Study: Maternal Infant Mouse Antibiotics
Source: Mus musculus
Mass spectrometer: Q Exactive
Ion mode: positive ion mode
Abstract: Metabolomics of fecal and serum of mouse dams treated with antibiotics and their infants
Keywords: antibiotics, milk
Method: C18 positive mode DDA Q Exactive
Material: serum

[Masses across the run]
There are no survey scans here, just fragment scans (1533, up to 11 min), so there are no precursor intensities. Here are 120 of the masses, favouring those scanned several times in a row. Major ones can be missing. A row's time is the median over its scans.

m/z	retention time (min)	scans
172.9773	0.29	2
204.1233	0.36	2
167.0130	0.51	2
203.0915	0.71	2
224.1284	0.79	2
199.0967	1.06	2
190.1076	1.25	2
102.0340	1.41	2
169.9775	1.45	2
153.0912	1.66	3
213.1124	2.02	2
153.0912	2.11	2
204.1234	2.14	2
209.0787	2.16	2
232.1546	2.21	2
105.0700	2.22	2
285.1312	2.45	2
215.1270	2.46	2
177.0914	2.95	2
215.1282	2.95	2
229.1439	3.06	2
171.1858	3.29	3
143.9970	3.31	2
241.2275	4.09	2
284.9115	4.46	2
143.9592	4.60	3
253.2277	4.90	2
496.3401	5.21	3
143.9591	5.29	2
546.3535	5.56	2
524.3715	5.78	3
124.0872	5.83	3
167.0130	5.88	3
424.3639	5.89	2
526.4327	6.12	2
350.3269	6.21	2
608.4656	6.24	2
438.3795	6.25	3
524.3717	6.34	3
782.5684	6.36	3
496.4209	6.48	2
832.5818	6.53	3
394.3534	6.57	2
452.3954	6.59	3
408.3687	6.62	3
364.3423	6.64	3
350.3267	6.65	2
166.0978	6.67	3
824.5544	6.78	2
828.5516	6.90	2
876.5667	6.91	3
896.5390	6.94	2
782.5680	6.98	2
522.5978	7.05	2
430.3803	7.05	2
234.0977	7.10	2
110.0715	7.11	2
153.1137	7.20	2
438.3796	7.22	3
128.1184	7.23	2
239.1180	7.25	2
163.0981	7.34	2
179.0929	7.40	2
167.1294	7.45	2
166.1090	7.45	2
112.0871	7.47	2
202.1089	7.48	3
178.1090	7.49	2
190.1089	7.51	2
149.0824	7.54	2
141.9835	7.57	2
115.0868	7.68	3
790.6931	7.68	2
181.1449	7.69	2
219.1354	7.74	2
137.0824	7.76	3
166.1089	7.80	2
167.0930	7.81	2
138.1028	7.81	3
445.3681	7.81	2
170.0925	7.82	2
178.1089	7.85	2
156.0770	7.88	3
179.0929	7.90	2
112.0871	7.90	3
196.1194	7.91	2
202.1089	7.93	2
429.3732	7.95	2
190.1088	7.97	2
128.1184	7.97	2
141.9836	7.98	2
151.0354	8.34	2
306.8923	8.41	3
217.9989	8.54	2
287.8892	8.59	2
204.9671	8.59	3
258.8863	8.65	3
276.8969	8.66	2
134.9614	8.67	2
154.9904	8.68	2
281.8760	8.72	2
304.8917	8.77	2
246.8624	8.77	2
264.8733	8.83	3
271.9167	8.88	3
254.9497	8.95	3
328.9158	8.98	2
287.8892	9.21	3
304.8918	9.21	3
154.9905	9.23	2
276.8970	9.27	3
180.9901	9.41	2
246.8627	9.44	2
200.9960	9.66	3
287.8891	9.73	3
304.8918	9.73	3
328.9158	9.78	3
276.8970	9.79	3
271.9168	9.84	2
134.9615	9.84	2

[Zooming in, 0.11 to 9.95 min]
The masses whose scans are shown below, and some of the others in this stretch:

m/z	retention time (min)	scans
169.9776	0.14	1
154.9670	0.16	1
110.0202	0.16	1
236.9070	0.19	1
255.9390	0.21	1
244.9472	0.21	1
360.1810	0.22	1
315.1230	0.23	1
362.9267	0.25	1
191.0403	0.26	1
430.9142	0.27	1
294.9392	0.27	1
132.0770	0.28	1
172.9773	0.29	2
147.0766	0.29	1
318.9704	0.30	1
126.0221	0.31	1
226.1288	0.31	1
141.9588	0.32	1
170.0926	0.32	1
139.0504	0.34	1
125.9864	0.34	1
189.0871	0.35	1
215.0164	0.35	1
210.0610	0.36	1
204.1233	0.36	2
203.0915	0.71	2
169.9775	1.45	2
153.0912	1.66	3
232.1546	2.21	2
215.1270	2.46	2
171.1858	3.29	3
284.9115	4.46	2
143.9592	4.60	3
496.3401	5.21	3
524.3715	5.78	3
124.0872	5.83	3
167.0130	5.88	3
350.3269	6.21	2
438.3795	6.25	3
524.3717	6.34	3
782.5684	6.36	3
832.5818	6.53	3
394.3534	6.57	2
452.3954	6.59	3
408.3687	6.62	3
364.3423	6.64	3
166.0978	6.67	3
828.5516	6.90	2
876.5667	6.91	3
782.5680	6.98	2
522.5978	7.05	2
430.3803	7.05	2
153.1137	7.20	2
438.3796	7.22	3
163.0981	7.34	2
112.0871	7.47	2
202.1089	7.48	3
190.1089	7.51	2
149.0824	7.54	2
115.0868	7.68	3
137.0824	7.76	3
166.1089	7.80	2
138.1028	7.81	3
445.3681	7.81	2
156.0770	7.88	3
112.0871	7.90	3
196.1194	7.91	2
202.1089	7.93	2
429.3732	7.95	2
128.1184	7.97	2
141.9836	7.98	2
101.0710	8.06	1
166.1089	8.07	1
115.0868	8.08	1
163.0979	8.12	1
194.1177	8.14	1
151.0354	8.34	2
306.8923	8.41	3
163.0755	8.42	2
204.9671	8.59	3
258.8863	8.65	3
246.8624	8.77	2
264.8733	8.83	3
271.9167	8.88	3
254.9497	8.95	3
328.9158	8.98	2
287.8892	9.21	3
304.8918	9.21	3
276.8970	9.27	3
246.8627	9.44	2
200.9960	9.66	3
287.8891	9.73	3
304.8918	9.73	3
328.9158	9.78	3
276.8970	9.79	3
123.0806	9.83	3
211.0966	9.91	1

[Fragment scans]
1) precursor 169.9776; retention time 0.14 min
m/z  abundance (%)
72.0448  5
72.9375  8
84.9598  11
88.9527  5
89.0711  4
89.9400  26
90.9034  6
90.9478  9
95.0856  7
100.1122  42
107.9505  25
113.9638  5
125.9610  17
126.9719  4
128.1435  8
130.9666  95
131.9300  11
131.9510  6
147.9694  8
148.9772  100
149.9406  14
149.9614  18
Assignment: Reads as inorganic or metal-containing ion. (p = 0.80)

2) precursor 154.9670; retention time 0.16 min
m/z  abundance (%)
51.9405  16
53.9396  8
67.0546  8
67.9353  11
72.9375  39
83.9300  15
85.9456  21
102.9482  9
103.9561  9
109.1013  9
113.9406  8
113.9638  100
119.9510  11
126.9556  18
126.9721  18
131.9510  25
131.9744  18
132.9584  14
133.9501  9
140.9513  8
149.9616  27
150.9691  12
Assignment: Reads as inorganic or metal-containing ion. (p = 0.80)

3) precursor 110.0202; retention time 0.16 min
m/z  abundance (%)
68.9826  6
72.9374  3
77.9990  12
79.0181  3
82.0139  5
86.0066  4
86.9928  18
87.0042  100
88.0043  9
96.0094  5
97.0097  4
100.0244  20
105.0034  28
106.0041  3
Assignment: Reads as inorganic or metal-containing ion. (p = 0.65)

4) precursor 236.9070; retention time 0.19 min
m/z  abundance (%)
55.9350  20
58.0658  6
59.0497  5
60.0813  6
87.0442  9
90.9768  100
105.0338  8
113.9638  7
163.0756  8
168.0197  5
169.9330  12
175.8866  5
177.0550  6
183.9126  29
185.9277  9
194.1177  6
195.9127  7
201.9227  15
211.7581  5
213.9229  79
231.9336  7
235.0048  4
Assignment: Reads as inorganic or metal-containing ion. (p = 0.80)

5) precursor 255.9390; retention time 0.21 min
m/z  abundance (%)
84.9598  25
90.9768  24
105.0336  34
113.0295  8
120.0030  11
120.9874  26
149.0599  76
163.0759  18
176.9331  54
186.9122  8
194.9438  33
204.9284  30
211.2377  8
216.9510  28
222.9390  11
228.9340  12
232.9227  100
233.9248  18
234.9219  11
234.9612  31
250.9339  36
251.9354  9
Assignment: Reads as inorganic or metal-containing ion. (p = 0.80)

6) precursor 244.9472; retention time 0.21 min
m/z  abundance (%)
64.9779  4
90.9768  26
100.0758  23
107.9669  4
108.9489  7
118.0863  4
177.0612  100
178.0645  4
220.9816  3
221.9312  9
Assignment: Reads as inorganic or metal-containing ion. This scan alone may not settle the call. (p = 0.78)

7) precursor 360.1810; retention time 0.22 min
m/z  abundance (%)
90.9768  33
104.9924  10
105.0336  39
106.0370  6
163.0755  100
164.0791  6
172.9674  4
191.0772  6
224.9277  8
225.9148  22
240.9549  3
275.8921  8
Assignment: [M+NH4]+ of C20H22O5; a weak lead is Di(propylene glycol) dibenzoate, CC(COCC(C)OC(=O)c1ccccc1)OC(=O)c1ccccc1 or something close to it. (p = 0.63). Likely class: Benzene and substituted derivatives. This scan alone may not settle the call.
Chance of each structure for C20H22O5 [M+NH4]+:
- Di(propylene glycol) dibenzoate, CC(COCC(C)OC(=O)c1ccccc1)OC(=O)c1ccccc1: 0.20
- 2-(2-benzoyloxypropoxy)propyl benzoate, CC(COC(=O)c1ccccc1)OCC(C)OC(=O)c1ccccc1: 0.10
- 3-(3-benzoyloxypropoxy)propyl benzoate, O=C(OCCCOCCCOC(=O)c1ccccc1)c1ccccc1: 0.10
- 2-(1-benzoyloxypropan-2-yloxy)propyl benzoate, CC(COC(=O)c1ccccc1)OC(C)COC(=O)c1ccccc1: 0.06
- none of these: 0.54
Peak formulas, by exact mass:
- 105.0336 C7H5O+
- 163.0755 C10H11O2+

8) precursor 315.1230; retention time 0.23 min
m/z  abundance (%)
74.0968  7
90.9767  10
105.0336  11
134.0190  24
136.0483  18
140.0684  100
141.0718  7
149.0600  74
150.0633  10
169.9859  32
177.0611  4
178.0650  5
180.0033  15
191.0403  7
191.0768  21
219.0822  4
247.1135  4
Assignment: Ion formula probably C18H19O5+. This scan alone may not settle the call. Much of the strong signal is not assigned to this ion.

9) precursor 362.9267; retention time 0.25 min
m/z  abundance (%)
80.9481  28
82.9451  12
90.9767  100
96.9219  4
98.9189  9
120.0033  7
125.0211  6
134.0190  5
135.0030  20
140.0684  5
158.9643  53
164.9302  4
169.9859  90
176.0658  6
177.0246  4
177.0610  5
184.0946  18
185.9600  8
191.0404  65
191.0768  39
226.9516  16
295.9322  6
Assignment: Reads as salt cluster ion. (p = 0.80)

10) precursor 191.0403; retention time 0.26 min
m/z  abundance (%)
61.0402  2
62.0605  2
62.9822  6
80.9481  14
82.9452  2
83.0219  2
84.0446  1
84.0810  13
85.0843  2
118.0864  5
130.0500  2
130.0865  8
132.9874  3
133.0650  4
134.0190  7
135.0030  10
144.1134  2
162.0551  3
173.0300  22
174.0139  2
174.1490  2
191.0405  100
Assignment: Precursor loses H2O to 173.0300. No formula scored well. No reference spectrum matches.

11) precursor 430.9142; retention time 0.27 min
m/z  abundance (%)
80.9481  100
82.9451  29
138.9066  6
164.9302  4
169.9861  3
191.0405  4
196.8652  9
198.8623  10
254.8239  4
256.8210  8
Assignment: Reads as salt cluster ion. (p = 0.80)

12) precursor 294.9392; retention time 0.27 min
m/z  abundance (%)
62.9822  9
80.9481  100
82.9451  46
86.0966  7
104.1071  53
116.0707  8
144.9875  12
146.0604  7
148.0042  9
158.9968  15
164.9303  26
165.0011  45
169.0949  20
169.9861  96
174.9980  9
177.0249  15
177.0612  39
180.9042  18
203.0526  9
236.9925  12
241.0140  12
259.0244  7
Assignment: Reads as salt cluster ion. This scan alone may not settle the call. (p = 0.78)

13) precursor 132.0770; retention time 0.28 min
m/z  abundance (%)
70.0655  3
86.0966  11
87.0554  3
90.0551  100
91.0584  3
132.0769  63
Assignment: Likely Creatine, CN(CC(=O)O)C(=N)N (C4H9N3O2, [M+H]+). (p = 0.89). Likely class: Carboxylic acids and derivatives.
Chance of each structure for C4H9N3O2 [M+H]+:
- Creatine, CN(CC(=O)O)C(=N)N: 0.89
- none of these: 0.11
Peak formulas, by exact mass:
- 90.0551 C3H8NO2+
- 132.0769 C4H10N3O2+ precursor

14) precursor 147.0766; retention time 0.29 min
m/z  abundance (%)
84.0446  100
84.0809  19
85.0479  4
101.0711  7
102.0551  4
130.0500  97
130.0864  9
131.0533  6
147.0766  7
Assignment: Putatively Glutamine (C5H10N2O3, [M+H]+): NC(=O)CCC(N)C(=O)O.
Peak formulas, by exact mass:
- 84.0446 C4H6NO+
- 101.0711 C4H9N2O+
- 102.0551 C4H8NO2+
- 130.0500 C5H8NO3+
- 147.0766 C5H11N2O3+ precursor

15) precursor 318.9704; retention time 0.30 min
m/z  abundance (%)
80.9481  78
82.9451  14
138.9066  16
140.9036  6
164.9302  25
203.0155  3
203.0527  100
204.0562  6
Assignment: Reads as inorganic or metal-containing ion. This scan alone may not settle the call. (p = 0.78)

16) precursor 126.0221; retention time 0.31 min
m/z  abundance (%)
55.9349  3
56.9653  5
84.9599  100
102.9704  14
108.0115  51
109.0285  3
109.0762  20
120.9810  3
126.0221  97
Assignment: Taurine, NCCS(=O)(=O)O; C2H7NO3S, [M+H]+. No standard was run.

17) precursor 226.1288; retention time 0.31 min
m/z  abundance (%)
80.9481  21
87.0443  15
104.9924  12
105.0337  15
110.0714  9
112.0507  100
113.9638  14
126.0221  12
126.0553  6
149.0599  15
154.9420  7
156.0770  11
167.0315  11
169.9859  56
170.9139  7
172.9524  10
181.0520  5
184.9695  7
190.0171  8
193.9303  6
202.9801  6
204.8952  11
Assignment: Composition C8H20NO6+; not identified further. This scan alone may not settle the call.

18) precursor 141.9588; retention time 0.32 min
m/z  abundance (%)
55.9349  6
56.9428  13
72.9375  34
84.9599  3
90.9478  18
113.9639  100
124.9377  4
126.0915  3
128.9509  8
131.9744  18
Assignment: Reads as inorganic or metal-containing ion. (p = 0.80)

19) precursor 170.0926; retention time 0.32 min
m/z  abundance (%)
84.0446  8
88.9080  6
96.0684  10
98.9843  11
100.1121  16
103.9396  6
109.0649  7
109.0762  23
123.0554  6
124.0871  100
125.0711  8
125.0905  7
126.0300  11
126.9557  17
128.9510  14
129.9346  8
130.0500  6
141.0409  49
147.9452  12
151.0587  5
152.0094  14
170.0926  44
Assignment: [M+H]+ of C7H11N3O2; best candidate, uncertain: 1-Methyl-L-histidine, Cn1cnc(CC(N)C(=O)O)c1. (p = 0.53). Likely class: Carboxylic acids and derivatives.
Chance of each structure for C7H11N3O2 [M+H]+:
- 1-Methyl-L-histidine, Cn1cnc(CC(N)C(=O)O)c1: 0.53
- N-Methylhistidine, CNC(Cc1cnc[nH]1)C(=O)O: 0.09
- none of these: 0.38
Peak formulas, by exact mass:
- 84.0446 C4H6NO+
- 109.0762 C6H9N2+
- 123.0554 C6H7N2O+
- 124.0871 C6H10N3+
- 125.0711 C6H9N2O+
- 126.0300 C4H4N3O2+
- 170.0926 C7H12N3O2+ precursor

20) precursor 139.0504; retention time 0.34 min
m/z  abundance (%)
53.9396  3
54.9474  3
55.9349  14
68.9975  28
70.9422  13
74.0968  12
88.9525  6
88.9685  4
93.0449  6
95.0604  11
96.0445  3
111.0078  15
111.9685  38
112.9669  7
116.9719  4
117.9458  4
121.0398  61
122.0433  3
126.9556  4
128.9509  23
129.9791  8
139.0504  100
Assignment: Ion C6H7N2O2+, likely [M+H]+ of C6H6N2O2; structure open.

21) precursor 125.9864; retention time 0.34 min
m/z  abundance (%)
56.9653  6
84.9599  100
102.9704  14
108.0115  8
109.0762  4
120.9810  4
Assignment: Reads as calcium adduct ion (CaC3H4NO2+). (p = 0.65)

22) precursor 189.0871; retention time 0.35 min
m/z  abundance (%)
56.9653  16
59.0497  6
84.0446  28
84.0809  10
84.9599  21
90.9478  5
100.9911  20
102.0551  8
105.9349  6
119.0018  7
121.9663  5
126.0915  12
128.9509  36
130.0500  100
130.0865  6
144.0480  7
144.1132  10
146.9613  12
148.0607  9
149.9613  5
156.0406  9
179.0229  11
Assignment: Ion C7H13N2O4+, likely [M+H]+ of C7H12N2O4; structure open. (p = 0.76).
Chance of each structure for C7H12N2O4 [M+H]+:
- Aceglutamide, CC(=O)NC(CCC(N)=O)C(=O)O: 0.27
- 2-(methyliminomethylamino)pentanedioic acid, CN=CNC(CCC(=O)O)C(=O)O: 0.03
- none of these: 0.70
Peak formulas, by exact mass:
- 59.0497 C3H7O+
- 84.0446 C4H6NO+
- 84.0809 C5H10N+
- 102.0551 C4H8NO2+
- 130.0500 C5H8NO3+
- 130.0865 C6H12NO2+
- 148.0607 C5H10NO4+

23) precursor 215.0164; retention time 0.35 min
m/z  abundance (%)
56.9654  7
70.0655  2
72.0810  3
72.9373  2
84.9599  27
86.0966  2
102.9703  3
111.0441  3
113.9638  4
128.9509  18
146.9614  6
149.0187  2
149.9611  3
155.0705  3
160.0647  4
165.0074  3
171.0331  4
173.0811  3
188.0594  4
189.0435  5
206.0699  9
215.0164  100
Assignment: Ion formula probably C6H8NaO7+.

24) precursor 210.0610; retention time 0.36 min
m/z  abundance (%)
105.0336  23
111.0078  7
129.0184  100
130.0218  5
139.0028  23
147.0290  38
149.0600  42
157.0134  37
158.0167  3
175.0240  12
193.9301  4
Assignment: Likely Citric acid, O=C(O)CC(O)(CC(=O)O)C(=O)O (C6H8O7, [M+NH4]+). (p = 0.90). Likely class: Carboxylic acids and derivatives.
Chance of each structure for C6H8O7 [M+NH4]+:
- Citric acid, O=C(O)CC(O)(CC(=O)O)C(=O)O: 0.90
- none of these: 0.10
Peak formulas, by exact mass:
- 111.0078 C5H3O3+
- 129.0184 C5H5O4+
- 147.0290 C5H7O5+
- 157.0134 C6H5O5+
- 175.0240 C6H7O6+

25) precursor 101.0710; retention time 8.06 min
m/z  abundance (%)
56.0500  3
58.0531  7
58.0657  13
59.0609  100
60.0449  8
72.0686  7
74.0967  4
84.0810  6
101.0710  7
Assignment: Composition C4H9N2O+; not identified further. (p = 1.00).
Peak formulas, by exact mass:
- 58.0657 C3H8N+
- 59.0609 C2H7N2+
- 60.0449 C2H6NO+
- 101.0710 C4H9N2O+ precursor

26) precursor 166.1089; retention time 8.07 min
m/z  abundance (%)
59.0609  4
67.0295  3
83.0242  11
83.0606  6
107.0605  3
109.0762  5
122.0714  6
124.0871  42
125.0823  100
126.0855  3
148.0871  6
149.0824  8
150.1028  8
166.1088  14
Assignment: Composition C7H12N5+; not identified further. (p = 1.00).
Peak formulas, by exact mass:
- 59.0609 C2H7N2+
- 83.0606 C4H7N2+
- 109.0762 C6H9N2+
- 122.0714 C6H8N3+
- 124.0871 C6H10N3+
- 125.0823 C5H9N4+
- 149.0824 C7H9N4+
- 166.1088 C7H12N5+ precursor

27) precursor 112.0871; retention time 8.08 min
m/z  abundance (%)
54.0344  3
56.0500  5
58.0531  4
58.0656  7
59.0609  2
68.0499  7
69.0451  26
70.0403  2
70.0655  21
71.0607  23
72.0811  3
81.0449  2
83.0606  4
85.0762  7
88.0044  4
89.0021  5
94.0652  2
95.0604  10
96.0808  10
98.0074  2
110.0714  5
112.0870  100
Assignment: Composition C5H10N3+; not identified further. (p = 1.00).
Peak formulas, by exact mass:
- 54.0344 C3H4N+
- 56.0500 C3H6N+
- 58.0656 C3H8N+
- 59.0609 C2H7N2+
- 68.0499 C4H6N+
- 69.0451 C3H5N2+
- 70.0655 C4H8N+
- 71.0607 C3H7N2+
- 72.0811 C4H10N+
- 81.0449 C4H5N2+
- 83.0606 C4H7N2+
- 85.0762 C4H9N2+
- 95.0604 C5H7N2+
- 112.0870 C5H10N3+ precursor

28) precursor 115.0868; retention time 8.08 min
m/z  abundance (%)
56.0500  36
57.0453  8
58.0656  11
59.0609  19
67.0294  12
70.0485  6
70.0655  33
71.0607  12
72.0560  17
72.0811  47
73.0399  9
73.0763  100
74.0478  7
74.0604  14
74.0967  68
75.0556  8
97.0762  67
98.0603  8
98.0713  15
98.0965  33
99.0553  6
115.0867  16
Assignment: Ion C5H11N2O+, likely [M+H]+ of C5H10N2O; structure open. (p = 0.97).
Peak formulas, by exact mass:
- 56.0500 C3H6N+
- 57.0453 C2H5N2+
- 58.0656 C3H8N+
- 59.0609 C2H7N2+
- 67.0294 C3H3N2+
- 70.0655 C4H8N+
- 71.0607 C3H7N2+
- 72.0811 C4H10N+
- 73.0399 C2H5N2O+
- 73.0763 C3H9N2+
- 74.0604 C3H8NO+
- 75.0556 C2H7N2O+
- 97.0762 C5H9N2+
- 98.0603 C5H8NO+
- 99.0553 C4H7N2O+
- 115.0867 C5H11N2O+ precursor

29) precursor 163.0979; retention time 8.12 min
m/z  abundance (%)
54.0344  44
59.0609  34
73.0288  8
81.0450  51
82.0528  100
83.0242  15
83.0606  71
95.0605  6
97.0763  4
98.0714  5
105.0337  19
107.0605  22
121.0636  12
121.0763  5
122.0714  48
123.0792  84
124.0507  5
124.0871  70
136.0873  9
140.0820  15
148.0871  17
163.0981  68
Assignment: Composition C8H11N4+; not identified further. (p = 1.00).
Peak formulas, by exact mass:
- 54.0344 C3H4N+
- 59.0609 C2H7N2+
- 81.0450 C4H5N2+
- 83.0606 C4H7N2+
- 95.0605 C5H7N2+
- 97.0763 C5H9N2+
- 98.0714 C4H8N3+
- 107.0605 C6H7N2+
- 121.0636 C6H7N3+•
- 121.0763 C7H9N2+
- 122.0714 C6H8N3+
- 123.0792 C6H9N3+•
- 124.0871 C6H10N3+
- 136.0873 C7H10N3+
- 163.0981 C8H11N4+ precursor

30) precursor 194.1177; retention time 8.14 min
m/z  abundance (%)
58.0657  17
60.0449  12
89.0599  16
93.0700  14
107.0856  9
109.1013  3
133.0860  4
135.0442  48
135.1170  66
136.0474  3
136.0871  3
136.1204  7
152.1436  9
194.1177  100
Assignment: Ion formula probably C11H16NO2+. (p = 0.80).
Peak formulas, by exact mass:
- 58.0657 C3H8N+
- 60.0449 C2H6NO+
- 93.0700 C7H9+
- 107.0856 C8H11+
- 109.1013 C8H13+
- 135.0442 C8H7O2+
- 135.1170 C10H15+
- 194.1177 C11H16NO2+ precursor

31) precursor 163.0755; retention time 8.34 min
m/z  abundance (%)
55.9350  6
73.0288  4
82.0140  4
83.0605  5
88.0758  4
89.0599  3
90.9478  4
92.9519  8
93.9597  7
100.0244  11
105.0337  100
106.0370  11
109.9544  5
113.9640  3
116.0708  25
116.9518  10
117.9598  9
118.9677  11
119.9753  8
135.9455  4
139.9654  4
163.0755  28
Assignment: Composition C10H11O2+; not identified further. (p = 0.97).
Chance of each structure for C10H10O2 [M+H]+:
- Benzoylacetone, CC(=O)CC(=O)c1ccccc1: 0.21
- Allyl benzoate, C=CCOC(=O)c1ccccc1: 0.18
- none of these: 0.61
Peak formulas, by exact mass:
- 73.0288 C3H5O2+
- 105.0337 C7H5O+
- 163.0755 C10H11O2+ precursor

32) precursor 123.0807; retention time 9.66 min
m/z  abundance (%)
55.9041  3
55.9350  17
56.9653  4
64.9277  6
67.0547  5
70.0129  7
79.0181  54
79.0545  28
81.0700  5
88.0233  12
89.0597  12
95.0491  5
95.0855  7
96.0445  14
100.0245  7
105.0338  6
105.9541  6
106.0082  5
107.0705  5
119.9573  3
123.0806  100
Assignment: Ion C8H11O+, likely [M+H]+ of C8H10O; structure open. (p = 0.98).
Peak formulas, by exact mass:
- 67.0547 C5H7+
- 79.0181 C5H3O+
- 79.0545 C6H7+
- 81.0700 C6H9+
- 95.0491 C6H7O+
- 95.0855 C7H11+
- 123.0806 C8H11O+ precursor

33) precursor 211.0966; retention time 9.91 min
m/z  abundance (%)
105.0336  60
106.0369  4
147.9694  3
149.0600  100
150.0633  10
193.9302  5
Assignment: Composition C11H15O4+; not identified further. This ion alone may not settle the call. (p = 0.98).
Peak formulas, by exact mass:
- 105.0336 C7H5O+
- 149.0600 C9H9O2+

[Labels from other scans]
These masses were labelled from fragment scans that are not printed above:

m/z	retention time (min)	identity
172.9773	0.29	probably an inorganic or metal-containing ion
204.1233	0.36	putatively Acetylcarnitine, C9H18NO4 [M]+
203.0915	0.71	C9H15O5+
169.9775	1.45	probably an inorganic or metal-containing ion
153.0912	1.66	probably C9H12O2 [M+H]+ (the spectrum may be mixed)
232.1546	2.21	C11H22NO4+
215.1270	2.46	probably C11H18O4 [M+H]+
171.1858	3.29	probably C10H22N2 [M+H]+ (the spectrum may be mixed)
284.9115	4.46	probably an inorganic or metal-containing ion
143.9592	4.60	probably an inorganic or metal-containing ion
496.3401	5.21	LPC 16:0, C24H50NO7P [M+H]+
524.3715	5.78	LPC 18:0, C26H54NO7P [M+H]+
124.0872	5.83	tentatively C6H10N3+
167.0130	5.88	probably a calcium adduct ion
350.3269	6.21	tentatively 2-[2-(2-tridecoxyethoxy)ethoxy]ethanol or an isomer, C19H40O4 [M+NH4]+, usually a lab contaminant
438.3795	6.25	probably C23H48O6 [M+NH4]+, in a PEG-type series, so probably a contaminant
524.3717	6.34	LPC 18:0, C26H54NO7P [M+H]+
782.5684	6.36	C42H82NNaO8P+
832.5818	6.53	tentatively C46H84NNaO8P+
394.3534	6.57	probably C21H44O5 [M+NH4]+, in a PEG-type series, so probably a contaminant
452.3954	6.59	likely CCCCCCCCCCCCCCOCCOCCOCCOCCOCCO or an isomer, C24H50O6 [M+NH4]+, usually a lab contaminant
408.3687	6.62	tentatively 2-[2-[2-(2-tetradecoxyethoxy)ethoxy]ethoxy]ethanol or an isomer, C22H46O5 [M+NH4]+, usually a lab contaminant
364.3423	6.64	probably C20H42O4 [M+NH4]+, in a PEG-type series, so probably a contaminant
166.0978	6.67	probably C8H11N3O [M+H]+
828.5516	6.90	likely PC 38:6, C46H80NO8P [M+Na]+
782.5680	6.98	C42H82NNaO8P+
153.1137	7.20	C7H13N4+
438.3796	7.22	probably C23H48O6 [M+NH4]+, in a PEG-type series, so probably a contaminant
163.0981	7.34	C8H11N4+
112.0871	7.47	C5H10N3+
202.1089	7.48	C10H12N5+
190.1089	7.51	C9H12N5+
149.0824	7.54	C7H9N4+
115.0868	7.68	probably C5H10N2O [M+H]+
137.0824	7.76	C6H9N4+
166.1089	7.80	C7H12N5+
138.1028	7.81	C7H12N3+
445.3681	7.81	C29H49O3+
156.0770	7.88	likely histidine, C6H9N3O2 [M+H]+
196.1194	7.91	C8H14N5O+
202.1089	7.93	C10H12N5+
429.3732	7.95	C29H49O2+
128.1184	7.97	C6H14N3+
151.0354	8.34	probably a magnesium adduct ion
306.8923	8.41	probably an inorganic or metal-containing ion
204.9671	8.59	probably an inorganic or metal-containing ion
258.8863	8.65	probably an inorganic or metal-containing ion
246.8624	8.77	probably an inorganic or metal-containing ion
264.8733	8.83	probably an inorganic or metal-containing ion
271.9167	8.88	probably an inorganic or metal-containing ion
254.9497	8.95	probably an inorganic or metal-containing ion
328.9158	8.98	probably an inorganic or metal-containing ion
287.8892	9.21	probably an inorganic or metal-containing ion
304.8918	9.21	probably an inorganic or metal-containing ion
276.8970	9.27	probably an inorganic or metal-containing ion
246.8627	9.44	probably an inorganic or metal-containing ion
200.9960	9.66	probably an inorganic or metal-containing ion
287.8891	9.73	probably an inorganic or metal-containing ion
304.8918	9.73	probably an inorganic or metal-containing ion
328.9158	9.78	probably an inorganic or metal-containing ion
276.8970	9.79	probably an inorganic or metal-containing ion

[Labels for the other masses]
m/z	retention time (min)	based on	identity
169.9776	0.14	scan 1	probably an inorganic or metal-containing ion
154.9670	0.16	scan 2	probably an inorganic or metal-containing ion
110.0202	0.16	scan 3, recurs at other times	probably an inorganic or metal-containing ion (perhaps background, or a peak's tail)
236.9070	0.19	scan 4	probably an inorganic or metal-containing ion
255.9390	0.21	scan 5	probably an inorganic or metal-containing ion
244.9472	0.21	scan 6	probably an inorganic or metal-containing ion
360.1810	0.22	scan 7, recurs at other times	tentatively Di(propylene glycol) dibenzoate or an isomer, C20H22O5 [M+NH4]+, usually a lab contaminant (perhaps background, or a peak's tail)
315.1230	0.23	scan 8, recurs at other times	tentatively C18H19O5+ (the spectrum may be mixed) (perhaps background, or a peak's tail)
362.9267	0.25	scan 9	probably a salt cluster ion
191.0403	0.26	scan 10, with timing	probably [M+2Na-H]+ of the molecule that gives 147.0766 (putatively Glutamine)
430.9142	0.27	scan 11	probably a salt cluster ion
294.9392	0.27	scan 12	probably a salt cluster ion
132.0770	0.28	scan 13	likely Creatine, C4H9N3O2 [M+H]+
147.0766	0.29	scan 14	putatively Glutamine, C5H10N2O3 [M+H]+
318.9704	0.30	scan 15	probably an inorganic or metal-containing ion
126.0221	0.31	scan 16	likely Taurine, C2H7NO3S [M+H]+
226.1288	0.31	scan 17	probably C8H20NO6+
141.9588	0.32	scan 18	probably an inorganic or metal-containing ion
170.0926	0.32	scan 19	tentatively 1-Methyl-L-histidine, C7H11N3O2 [M+H]+
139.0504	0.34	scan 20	probably C6H6N2O2 [M+H]+
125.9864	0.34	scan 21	probably a calcium adduct ion
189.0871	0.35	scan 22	probably C7H12N2O4 [M+H]+
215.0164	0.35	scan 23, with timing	probably [M+Na]+ of the molecule that gives 210.0610 (likely Citric acid)
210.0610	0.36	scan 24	likely Citric acid, C6H8O7 [M+NH4]+
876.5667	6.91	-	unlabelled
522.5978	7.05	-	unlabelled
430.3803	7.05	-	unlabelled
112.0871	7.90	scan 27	C5H10N3+
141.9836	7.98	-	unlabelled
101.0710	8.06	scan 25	C4H9N2O+
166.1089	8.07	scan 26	C7H12N5+
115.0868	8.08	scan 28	probably C5H10N2O [M+H]+
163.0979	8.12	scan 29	C8H11N4+
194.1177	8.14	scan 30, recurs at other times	tentatively C11H16NO2+ (perhaps background, or a peak's tail)
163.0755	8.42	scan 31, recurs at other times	C10H11O2+ (perhaps background, or a peak's tail)
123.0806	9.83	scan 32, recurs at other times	probably C8H10O [M+H]+ (perhaps background, or a peak's tail)
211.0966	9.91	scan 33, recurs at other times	probably C11H15O4+ (perhaps background, or a peak's tail)

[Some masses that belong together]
- At 0.29 min, 2 masses probably come from one molecule, putatively Glutamine (C5H10N2O3): 147.0766 [M+H]+ and 191.0403 [M+2Na-H]+.
- At 0.36 min, 2 masses probably come from one molecule, likely Citric acid (C6H8O7): 210.0610 [M+NH4]+ and 215.0164 [M+Na]+.